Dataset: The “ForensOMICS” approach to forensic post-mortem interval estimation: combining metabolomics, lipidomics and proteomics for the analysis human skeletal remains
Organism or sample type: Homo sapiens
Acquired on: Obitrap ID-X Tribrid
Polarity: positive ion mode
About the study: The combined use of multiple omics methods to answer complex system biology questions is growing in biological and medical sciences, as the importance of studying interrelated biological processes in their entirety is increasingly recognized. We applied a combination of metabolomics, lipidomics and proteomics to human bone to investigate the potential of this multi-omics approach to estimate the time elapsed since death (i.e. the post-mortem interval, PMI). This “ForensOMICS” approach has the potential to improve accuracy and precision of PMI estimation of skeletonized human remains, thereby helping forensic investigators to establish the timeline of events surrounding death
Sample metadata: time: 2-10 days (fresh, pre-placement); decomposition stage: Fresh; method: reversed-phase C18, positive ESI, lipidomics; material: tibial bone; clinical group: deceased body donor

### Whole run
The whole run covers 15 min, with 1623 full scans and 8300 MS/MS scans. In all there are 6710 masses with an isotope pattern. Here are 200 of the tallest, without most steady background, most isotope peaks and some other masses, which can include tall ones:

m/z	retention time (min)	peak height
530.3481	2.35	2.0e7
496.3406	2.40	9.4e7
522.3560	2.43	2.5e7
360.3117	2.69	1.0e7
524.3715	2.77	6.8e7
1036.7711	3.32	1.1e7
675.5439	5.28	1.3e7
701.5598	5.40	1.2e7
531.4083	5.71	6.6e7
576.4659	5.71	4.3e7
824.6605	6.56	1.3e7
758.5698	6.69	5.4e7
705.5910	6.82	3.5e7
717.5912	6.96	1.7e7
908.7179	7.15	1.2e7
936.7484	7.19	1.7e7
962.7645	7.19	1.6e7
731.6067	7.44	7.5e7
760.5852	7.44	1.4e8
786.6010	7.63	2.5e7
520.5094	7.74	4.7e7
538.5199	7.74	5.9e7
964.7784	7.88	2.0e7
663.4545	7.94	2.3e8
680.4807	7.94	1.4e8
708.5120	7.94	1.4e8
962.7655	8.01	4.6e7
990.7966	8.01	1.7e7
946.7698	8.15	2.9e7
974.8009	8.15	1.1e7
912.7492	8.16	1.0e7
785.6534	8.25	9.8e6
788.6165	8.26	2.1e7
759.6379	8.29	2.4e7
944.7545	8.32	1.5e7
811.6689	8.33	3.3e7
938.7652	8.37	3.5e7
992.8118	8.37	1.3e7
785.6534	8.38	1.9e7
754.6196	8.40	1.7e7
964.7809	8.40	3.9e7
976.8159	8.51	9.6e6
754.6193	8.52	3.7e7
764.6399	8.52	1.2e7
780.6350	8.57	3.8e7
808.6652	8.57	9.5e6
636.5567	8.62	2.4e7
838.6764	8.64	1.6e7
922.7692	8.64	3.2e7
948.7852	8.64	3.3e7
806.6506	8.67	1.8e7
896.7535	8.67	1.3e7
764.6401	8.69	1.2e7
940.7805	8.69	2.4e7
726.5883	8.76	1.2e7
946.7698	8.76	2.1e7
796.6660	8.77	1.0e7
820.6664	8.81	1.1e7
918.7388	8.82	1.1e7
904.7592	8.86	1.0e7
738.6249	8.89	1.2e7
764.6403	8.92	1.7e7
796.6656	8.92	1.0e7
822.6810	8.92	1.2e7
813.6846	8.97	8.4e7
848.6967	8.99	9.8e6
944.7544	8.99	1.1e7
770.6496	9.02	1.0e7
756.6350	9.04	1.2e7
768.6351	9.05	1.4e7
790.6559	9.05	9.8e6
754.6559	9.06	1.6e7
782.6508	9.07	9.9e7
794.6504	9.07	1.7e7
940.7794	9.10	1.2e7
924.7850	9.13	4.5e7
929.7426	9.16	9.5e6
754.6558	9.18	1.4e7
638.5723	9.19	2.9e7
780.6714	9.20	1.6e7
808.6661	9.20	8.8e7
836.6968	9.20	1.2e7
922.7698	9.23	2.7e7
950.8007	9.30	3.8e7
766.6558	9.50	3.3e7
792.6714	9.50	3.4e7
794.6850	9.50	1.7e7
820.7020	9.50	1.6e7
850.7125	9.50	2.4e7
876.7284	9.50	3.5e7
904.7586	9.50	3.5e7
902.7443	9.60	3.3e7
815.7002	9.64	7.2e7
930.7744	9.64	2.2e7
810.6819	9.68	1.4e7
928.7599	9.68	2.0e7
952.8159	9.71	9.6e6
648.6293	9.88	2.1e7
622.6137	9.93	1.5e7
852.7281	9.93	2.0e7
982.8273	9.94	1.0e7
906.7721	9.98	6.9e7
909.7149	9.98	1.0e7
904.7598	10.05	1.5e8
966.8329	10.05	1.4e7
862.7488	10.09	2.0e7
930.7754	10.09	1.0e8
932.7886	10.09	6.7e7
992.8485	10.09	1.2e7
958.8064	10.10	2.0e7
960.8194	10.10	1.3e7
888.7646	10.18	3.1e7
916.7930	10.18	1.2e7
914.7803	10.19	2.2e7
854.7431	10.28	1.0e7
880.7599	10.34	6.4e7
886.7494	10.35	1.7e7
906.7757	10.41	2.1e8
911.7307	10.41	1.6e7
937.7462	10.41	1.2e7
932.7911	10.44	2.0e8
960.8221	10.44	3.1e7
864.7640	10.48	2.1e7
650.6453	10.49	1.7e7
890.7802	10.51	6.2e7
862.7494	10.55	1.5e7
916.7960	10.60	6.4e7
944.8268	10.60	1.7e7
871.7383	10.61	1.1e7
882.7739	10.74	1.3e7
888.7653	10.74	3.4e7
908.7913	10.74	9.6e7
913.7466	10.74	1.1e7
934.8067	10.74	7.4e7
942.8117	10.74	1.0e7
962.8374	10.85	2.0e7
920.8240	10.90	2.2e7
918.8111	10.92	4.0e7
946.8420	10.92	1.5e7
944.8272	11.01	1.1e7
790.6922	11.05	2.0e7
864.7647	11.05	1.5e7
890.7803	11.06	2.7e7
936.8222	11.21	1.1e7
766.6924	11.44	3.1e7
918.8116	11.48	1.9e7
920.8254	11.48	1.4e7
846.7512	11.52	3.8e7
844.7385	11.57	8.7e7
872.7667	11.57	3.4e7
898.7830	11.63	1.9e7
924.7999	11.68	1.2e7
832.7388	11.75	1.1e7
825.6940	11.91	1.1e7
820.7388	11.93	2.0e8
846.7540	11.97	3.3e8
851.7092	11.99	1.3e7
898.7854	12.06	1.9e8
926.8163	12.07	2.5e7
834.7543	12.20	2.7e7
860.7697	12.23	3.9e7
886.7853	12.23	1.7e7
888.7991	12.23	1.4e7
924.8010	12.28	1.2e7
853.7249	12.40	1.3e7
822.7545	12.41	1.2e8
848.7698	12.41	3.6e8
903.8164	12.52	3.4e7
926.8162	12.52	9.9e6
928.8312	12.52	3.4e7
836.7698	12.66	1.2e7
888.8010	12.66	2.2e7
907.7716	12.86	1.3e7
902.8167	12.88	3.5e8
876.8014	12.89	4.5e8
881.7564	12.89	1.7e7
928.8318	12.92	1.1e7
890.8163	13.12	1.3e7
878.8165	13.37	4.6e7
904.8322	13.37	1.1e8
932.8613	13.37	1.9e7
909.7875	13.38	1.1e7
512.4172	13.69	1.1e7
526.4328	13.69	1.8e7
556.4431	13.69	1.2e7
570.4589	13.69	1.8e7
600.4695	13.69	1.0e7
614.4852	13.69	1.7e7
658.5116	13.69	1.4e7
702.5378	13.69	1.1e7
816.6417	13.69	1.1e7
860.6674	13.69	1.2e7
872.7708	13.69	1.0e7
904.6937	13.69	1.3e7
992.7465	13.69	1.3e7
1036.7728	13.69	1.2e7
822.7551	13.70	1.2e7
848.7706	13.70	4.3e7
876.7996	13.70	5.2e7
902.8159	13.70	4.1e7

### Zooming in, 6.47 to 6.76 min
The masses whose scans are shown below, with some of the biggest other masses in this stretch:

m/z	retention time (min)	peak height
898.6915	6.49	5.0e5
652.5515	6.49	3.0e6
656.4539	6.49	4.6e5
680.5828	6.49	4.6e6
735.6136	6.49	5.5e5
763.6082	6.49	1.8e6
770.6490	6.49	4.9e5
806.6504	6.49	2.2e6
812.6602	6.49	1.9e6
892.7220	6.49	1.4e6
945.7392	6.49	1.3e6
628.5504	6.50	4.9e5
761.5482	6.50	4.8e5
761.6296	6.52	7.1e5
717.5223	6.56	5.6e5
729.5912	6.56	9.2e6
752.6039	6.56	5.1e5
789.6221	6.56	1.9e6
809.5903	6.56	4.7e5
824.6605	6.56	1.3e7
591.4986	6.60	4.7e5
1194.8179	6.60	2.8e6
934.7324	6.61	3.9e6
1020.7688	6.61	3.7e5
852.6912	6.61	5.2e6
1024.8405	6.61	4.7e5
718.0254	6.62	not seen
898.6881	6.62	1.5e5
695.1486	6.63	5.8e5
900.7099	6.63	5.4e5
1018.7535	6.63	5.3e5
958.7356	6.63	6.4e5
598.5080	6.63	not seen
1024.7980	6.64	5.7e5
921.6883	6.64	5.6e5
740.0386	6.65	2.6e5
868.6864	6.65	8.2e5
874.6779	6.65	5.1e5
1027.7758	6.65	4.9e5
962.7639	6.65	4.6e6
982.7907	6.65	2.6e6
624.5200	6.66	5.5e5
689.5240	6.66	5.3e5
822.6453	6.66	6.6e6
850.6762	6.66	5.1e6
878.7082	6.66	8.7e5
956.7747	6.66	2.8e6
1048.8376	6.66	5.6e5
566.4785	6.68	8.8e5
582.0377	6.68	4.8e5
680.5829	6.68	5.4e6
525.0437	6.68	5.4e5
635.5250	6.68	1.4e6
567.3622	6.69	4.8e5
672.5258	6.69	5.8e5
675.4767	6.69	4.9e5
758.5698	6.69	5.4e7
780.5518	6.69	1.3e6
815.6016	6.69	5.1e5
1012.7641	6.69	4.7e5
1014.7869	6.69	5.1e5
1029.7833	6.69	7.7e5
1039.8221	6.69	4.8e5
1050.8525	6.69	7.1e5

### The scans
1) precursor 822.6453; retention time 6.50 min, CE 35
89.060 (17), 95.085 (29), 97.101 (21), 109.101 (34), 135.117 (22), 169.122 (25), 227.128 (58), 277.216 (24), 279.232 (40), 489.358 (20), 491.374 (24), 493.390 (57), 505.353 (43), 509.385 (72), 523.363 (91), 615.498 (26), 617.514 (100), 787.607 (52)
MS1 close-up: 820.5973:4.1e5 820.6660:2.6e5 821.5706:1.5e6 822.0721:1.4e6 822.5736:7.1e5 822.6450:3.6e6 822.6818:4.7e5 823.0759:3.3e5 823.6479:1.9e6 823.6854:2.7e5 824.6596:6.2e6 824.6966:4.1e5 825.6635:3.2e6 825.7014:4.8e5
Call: Best ion formula, uncertain: C48H88NO9+.
Assigned peaks:
  787.607 = C48H83O8+ (H2O + NH3 lost)
  617.514 = C39H69O5+
  615.498 = C39H67O5+
  523.363 = C30H51O7+
  509.385 = C30H53O6+
  505.353 = C30H49O6+
  493.390 = C30H53O5+
  491.374 = C30H51O5+
  489.358 = C30H49O5+
  279.232 = C18H31O2+
  277.216 = C18H29O2+
  227.128 = C12H19O4+
  169.122 = C10H17O2+
  135.117 = C10H15+
  109.101 = C8H13+
  97.101 = C7H13+
  95.085 = C7H11+

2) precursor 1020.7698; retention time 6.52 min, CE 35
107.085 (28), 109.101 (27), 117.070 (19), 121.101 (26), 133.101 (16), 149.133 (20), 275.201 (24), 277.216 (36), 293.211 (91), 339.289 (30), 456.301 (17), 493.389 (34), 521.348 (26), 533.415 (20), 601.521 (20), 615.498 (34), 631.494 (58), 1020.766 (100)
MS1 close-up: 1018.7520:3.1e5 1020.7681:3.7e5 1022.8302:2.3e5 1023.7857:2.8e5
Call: Low-mass fragments fit 149.133 C11H17+, 117.070 C9H9+, 109.101 C8H13+, 107.085 C8H11+. No formula scored well. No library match.

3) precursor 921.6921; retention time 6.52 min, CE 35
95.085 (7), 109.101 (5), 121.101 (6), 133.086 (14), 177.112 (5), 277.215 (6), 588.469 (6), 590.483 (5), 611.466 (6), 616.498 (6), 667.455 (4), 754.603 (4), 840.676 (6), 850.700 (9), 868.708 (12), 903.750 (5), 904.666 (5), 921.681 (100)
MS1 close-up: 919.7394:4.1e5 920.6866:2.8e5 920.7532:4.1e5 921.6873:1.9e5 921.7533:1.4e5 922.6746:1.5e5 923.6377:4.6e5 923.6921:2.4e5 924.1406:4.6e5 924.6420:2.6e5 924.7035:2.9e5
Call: Losses from the precursor: NH3 to 904.666. Low-mass fragments fit 109.101 C8H13+, 95.085 C7H11+. No formula scored well. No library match.

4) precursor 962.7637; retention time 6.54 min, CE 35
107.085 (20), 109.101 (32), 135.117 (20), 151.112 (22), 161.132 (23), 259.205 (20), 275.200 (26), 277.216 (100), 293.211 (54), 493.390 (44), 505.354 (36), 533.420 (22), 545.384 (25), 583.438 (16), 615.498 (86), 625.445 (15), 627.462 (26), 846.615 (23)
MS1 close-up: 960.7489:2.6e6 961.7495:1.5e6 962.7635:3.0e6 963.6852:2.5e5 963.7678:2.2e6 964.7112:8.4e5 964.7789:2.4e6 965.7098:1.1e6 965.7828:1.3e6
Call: Low-mass fragments fit 161.132 C12H17+, 151.112 C10H15O+, 135.117 C10H15+, 109.101 C8H13+, 107.085 C8H11+. No formula scored well. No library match.

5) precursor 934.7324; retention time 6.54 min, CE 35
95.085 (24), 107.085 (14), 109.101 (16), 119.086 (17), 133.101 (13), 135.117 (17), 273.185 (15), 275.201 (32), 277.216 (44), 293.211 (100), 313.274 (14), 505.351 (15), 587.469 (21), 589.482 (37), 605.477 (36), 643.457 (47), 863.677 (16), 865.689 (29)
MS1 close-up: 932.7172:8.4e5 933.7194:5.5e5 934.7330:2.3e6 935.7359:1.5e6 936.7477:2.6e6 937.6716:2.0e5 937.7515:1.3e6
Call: Best ion formula, uncertain: C55H100NO10+.
Assigned peaks:
  863.677 = C55H91O7+
  605.477 = C37H65O6+
  589.482 = C37H65O5+
  587.469 = C37H63O5+
  505.351 = C30H49O6+
  313.274 = C19H37O3+
  293.211 = C18H29O3+
  277.216 = C18H29O2+
  275.201 = C18H27O2+
  273.185 = C18H25O2+
  135.117 = C10H15+
  119.086 = C9H11+
  109.101 = C8H13+
  107.085 = C8H11+
  95.085 = C7H11+

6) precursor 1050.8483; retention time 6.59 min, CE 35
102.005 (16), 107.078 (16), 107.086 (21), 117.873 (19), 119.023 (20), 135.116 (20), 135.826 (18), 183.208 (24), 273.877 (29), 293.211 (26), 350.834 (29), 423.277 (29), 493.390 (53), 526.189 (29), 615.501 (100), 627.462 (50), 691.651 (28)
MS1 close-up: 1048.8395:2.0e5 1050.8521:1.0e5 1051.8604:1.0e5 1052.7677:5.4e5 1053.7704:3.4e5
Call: Low-mass fragments fit 135.116 C10H15+, 107.086 C8H11+. No formula scored well. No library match.

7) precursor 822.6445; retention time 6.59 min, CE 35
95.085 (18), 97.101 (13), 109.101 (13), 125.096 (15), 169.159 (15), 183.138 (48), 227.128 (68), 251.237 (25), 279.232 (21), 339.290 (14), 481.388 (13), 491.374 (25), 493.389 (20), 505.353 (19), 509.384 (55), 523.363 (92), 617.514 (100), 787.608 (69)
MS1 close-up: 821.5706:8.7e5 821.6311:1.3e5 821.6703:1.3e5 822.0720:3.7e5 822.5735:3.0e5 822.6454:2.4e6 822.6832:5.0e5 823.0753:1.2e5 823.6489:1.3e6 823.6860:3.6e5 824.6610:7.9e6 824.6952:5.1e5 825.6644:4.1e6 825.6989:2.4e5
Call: Best ion formula, uncertain: C48H88NO9+.
Assigned peaks:
  787.608 = C48H83O8+ (H2O + NH3 lost)
  617.514 = C39H69O5+
  523.363 = C30H51O7+
  509.384 = C30H53O6+
  505.353 = C30H49O6+
  493.389 = C30H53O5+
  491.374 = C30H51O5+
  481.388 = C29H53O5+
  339.290 = C21H39O3+
  279.232 = C18H31O2+
  251.237 = C17H31O+
  227.128 = C12H19O4+
  183.138 = C11H19O2+
  169.159 = C11H21O+
  125.096 = C8H13O+
  109.101 = C8H13+
  97.101 = C7H13+
  95.085 = C7H11+

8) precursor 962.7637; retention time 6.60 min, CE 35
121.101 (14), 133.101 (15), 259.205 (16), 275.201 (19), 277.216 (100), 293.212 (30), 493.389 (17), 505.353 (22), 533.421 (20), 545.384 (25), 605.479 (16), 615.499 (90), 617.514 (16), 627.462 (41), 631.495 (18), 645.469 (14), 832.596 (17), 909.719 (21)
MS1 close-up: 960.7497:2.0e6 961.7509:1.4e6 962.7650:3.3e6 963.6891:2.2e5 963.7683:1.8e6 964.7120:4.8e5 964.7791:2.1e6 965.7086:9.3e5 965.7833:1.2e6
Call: Best ion formula, uncertain: C57H104NO10+.
Assigned peaks:
  909.719 = C57H97O8+ (2 H2O + NH3 lost)
  645.469 = C39H65O7+
  631.495 = C39H67O6+
  617.514 = C39H69O5+
  615.499 = C39H67O5+
  605.479 = C37H65O6+
  545.384 = C33H53O6+
  533.421 = C33H57O5+
  505.353 = C30H49O6+
  493.389 = C30H53O5+
  293.212 = C18H29O3+
  277.216 = C18H29O2+
  275.201 = C18H27O2+
  259.205 = C18H27O+

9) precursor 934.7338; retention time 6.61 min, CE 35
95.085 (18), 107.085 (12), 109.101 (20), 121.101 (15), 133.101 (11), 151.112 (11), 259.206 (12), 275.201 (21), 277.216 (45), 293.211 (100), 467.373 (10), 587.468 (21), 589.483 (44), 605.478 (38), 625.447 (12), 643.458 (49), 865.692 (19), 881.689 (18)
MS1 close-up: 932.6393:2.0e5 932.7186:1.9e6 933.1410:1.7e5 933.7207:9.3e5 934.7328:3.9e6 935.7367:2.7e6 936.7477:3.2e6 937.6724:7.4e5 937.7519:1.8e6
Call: Best ion formula, uncertain: C55H100NO10+.
Assigned peaks:
  881.689 = C55H93O8+ (2 H2O + NH3 lost)
  605.478 = C37H65O6+
  589.483 = C37H65O5+
  587.468 = C37H63O5+
  467.373 = C28H51O5+
  293.211 = C18H29O3+
  277.216 = C18H29O2+
  275.201 = C18H27O2+
  259.206 = C18H27O+
  151.112 = C10H15O+
  109.101 = C8H13+
  107.085 = C8H11+
  95.085 = C7H11+

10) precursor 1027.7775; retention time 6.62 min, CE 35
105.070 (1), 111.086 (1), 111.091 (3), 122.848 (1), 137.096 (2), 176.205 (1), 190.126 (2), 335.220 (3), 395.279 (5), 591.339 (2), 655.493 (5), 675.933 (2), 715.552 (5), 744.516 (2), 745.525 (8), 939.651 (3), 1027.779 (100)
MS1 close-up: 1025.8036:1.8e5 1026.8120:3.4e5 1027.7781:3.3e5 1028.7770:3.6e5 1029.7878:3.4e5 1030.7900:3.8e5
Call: Low-mass fragments fit 137.096 C9H13O+, 111.091 C6H11N2+, 105.070 C8H9+. No formula scored well. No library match.

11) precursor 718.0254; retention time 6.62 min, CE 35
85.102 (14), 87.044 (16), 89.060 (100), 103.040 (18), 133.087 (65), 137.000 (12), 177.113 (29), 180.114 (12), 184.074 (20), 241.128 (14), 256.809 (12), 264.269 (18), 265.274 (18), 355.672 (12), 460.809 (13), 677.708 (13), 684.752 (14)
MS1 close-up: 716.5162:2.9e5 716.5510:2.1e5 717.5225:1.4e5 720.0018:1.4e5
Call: Low-mass fragments fit 103.040 C4H7O3+, 89.060 C4H9O2+, 87.044 C4H7O2+, 85.102 C6H13+. No formula scored well. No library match.

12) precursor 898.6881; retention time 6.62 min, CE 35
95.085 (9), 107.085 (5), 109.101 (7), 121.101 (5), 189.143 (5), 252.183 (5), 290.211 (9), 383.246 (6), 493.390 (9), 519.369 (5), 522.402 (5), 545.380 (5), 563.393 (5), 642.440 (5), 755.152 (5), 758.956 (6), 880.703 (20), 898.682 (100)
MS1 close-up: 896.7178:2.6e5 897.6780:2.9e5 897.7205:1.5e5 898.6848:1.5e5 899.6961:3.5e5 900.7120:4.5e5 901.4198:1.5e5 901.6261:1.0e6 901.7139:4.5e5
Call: Low-mass fragments fit 109.101 C8H13+, 107.085 C8H11+, 95.085 C7H11+. No formula scored well. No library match.

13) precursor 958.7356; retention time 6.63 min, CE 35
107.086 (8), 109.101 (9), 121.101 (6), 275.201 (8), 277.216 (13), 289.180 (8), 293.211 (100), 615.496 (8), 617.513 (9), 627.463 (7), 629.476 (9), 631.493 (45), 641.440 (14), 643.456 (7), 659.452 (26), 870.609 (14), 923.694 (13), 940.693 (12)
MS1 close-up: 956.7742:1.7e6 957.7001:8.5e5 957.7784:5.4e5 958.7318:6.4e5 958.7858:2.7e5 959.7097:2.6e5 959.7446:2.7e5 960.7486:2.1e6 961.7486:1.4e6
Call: Losses from the precursor: H2O + NH3 to 923.694. Low-mass fragments fit 109.101 C8H13+, 107.086 C8H11+. No formula scored well. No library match.

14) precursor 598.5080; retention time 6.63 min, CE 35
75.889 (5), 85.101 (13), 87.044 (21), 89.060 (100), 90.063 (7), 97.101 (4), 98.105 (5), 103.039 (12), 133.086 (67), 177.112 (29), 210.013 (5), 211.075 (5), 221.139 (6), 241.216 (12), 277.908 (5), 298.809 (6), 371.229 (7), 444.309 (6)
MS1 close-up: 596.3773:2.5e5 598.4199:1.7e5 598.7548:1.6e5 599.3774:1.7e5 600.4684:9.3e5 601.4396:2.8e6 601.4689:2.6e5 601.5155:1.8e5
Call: Low-mass fragments fit 103.039 C4H7O3+, 89.060 C4H9O2+, 87.044 C4H7O2+, 85.101 C6H13+. No formula scored well. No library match.

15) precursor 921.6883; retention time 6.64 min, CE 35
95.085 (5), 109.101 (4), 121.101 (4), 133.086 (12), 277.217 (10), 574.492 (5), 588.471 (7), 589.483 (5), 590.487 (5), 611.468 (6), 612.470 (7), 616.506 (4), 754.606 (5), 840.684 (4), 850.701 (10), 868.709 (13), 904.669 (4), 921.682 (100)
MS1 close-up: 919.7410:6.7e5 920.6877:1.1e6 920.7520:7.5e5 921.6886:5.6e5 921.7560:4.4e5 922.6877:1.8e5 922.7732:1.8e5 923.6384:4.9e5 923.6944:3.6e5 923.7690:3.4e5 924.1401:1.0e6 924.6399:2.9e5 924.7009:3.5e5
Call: Low-mass fragments fit 109.101 C8H13+, 95.085 C7H11+. No formula scored well. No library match.

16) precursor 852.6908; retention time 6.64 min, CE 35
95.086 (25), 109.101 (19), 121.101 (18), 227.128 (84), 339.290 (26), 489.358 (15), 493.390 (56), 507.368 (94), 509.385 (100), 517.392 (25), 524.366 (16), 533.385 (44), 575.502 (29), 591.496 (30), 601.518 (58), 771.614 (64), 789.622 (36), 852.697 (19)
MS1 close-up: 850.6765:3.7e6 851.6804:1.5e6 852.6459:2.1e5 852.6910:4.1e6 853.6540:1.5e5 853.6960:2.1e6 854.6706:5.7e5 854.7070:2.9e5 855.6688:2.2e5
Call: Best ion formula, uncertain: C50H94NO9+.
Assigned peaks:
  852.697 = C50H94NO9+ (precursor)
  789.622 = C48H85O8+
  771.614 = C48H83O7+
  601.518 = C39H69O4+
  591.496 = C37H67O5+
  575.502 = C37H67O4+
  509.385 = C30H53O6+
  507.368 = C30H51O6+
  493.390 = C30H53O5+
  339.290 = C21H39O3+
  227.128 = C12H19O4+
  109.101 = C8H13+
  95.086 = C7H11+

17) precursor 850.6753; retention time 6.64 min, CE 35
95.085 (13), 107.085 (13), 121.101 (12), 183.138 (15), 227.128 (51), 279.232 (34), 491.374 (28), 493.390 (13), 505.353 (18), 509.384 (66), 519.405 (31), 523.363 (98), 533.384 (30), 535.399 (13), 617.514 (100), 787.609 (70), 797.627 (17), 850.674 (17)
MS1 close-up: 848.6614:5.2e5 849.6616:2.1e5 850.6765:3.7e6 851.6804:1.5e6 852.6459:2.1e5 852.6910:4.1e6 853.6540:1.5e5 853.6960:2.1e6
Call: Best ion formula, uncertain: C50H92NO9+.
Assigned peaks:
  850.674 = C50H92NO9+ (precursor)
  797.627 = C50H85O7+ (2 H2O + NH3 lost)
  787.609 = C48H83O8+
  617.514 = C39H69O5+
  535.399 = C32H55O6+
  533.384 = C32H53O6+
  523.363 = C30H51O7+
  519.405 = C32H55O5+
  509.384 = C30H53O6+
  505.353 = C30H49O6+
  493.390 = C30H53O5+
  491.374 = C30H51O5+
  279.232 = C18H31O2+
  227.128 = C12H19O4+
  183.138 = C11H19O2+
  107.085 = C8H11+
  95.085 = C7H11+

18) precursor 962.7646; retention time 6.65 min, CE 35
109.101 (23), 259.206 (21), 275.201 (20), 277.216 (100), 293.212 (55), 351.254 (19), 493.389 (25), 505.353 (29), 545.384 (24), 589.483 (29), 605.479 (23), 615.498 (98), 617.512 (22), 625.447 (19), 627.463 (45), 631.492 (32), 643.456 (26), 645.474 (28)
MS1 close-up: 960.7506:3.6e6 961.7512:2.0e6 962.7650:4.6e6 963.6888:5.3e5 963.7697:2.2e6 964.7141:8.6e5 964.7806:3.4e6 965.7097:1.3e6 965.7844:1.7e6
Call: Best ion formula, uncertain: C57H104NO10+.
Assigned peaks:
  645.474 = C39H65O7+
  631.492 = C39H67O6+
  617.512 = C39H69O5+
  615.498 = C39H67O5+
  605.479 = C37H65O6+
  589.483 = C37H65O5+
  545.384 = C33H53O6+
  505.353 = C30H49O6+
  493.389 = C30H53O5+
  293.212 = C18H29O3+
  277.216 = C18H29O2+
  275.201 = C18H27O2+
  259.206 = C18H27O+
  109.101 = C8H13+

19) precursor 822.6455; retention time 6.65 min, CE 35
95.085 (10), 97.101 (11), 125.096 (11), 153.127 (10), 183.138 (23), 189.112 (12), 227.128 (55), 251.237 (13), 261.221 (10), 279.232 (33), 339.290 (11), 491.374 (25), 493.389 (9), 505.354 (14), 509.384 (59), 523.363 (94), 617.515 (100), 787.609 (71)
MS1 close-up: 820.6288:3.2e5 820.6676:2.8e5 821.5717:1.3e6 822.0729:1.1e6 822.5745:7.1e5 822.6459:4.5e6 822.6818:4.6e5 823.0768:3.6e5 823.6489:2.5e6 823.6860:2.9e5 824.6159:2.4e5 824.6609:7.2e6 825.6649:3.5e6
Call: Best ion formula, uncertain: C48H88NO9+.
Assigned peaks:
  787.609 = C48H83O8+ (H2O + NH3 lost)
  617.515 = C39H69O5+
  523.363 = C30H51O7+
  509.384 = C30H53O6+
  505.354 = C30H49O6+
  493.389 = C30H53O5+
  491.374 = C30H51O5+
  339.290 = C21H39O3+
  279.232 = C18H31O2+
  261.221 = C18H29O+
  251.237 = C17H31O+
  227.128 = C12H19O4+
  189.112 = C9H17O4+
  183.138 = C11H19O2+
  153.127 = C10H17O+
  125.096 = C8H13O+
  97.101 = C7H13+
  95.085 = C7H11+

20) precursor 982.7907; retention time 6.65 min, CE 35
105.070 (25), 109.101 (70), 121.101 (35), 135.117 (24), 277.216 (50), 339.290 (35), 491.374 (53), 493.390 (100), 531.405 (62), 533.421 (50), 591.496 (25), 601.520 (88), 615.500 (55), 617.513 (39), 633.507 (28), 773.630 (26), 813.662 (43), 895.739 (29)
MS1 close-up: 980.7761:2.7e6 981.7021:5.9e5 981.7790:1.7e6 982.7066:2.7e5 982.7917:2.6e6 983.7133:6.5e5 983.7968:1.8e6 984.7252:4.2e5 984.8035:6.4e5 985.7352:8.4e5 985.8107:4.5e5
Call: Low-mass fragments fit 135.117 C10H15+, 109.101 C8H13+, 105.070 C8H9+. No formula scored well. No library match.

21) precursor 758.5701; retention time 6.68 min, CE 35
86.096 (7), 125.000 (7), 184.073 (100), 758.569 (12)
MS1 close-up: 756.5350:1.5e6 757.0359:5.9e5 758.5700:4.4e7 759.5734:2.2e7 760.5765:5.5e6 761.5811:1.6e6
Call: C42H81NO8P+; most likely C42H80NO8P as [M+H]+. No structure assigned. Class: Glycerophospholipids.
Assigned peaks:
  758.569 = C42H81NO8P+ (precursor)
  184.073 = C5H15NO4P+
  125.000 = C2H6O4P+
  86.096 = C5H12N+

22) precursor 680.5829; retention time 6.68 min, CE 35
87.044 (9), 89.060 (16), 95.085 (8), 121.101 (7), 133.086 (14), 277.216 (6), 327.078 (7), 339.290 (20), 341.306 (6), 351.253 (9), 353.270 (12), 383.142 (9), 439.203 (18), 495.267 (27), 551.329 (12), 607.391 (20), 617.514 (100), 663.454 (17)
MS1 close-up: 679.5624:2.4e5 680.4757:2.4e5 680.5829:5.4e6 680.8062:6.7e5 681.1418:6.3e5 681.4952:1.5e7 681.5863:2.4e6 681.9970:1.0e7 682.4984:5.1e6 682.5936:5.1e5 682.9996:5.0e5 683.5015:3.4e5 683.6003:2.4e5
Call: Best ion formula, uncertain: C41H78NO6+.
Assigned peaks:
  617.514 = C39H69O5+
  353.270 = C21H37O4+
  351.253 = C21H35O4+
  341.306 = C21H41O3+
  339.290 = C21H39O3+
  277.216 = C18H29O2+
  95.085 = C7H11+
  87.044 = C4H7O2+

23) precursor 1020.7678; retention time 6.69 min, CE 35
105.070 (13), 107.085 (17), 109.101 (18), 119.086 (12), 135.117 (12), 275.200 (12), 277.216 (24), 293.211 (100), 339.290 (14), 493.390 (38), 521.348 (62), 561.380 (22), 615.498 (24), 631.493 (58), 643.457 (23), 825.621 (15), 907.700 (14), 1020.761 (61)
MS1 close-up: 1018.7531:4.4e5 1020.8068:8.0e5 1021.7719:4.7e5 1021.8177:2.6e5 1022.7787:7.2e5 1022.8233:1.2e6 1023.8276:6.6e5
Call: Low-mass fragments fit 135.117 C10H15+, 119.086 C9H11+, 109.101 C8H13+, 107.085 C8H11+, 105.070 C8H9+. No formula scored well. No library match.

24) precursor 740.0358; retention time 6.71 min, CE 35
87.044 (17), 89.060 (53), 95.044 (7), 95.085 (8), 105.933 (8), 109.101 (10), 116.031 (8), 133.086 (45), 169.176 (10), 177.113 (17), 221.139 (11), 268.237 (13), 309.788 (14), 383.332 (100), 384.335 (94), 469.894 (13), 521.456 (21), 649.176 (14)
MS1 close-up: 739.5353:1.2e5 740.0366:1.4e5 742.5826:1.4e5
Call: Low-mass fragments fit 109.101 C8H13+, 95.085 C7H11+, 89.060 C4H9O2+, 87.044 C4H7O2+. No formula scored well. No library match.

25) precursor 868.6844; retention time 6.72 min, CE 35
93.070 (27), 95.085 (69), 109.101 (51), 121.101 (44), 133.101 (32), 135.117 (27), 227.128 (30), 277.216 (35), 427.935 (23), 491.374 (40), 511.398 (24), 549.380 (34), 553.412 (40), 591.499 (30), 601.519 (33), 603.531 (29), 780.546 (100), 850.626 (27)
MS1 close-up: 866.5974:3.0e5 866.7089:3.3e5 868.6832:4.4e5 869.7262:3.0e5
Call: Low-mass fragments fit 135.117 C10H15+, 109.101 C8H13+, 95.085 C7H11+, 93.070 C7H9+. No formula scored well. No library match.

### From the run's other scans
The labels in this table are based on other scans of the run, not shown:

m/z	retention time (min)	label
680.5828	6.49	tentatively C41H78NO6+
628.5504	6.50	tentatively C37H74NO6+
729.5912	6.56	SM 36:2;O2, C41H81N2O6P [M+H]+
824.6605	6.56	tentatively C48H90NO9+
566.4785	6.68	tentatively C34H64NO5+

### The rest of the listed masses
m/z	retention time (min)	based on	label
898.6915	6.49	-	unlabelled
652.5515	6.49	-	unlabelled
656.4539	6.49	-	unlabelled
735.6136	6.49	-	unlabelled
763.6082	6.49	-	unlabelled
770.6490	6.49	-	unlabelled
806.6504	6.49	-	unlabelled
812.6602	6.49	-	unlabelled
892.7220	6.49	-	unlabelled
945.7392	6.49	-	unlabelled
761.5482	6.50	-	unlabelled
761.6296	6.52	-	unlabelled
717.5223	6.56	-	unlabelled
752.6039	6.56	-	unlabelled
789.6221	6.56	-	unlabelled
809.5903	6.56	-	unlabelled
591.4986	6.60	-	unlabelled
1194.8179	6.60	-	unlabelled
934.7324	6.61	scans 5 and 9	tentatively C55H100NO10+
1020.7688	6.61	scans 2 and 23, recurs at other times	unlabelled (perhaps background, or a peak's tail)
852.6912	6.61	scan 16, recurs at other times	tentatively C50H94NO9+ (perhaps background, or a peak's tail)
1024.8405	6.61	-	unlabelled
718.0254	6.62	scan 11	unlabelled
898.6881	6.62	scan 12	unlabelled
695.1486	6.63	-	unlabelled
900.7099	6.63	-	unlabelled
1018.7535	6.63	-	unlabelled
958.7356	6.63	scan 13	unlabelled
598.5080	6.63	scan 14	unlabelled
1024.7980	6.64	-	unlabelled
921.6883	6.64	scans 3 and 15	unlabelled
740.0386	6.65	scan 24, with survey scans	probably an isotope peak of 739.5379
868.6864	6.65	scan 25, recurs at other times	unlabelled (perhaps background, or a peak's tail)
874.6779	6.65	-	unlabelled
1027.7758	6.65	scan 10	unlabelled
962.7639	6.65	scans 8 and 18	tentatively C57H104NO10+
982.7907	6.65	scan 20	unlabelled
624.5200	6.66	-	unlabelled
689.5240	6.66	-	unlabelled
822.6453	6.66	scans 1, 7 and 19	tentatively C48H88NO9+
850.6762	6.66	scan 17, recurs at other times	tentatively C50H92NO9+ (perhaps background, or a peak's tail)
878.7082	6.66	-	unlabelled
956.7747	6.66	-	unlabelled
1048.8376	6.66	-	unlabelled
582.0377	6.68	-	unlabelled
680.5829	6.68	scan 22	tentatively C41H78NO6+
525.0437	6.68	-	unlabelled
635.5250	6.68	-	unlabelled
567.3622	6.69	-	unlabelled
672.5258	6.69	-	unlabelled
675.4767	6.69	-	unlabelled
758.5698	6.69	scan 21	probably C42H80NO8P [M+H]+
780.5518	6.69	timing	probably [M+Na]+ of the molecule that gives 758.5698 (C42H80NO8P)
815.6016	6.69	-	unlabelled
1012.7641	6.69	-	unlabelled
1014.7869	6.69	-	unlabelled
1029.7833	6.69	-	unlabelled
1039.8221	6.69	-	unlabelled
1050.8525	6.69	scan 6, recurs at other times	unlabelled (perhaps background, or a peak's tail)

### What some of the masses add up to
- At 6.69 min, 2 masses probably come from one molecule, C42H80NO8P: 758.5698 [M+H]+ and 780.5518 [M+Na]+.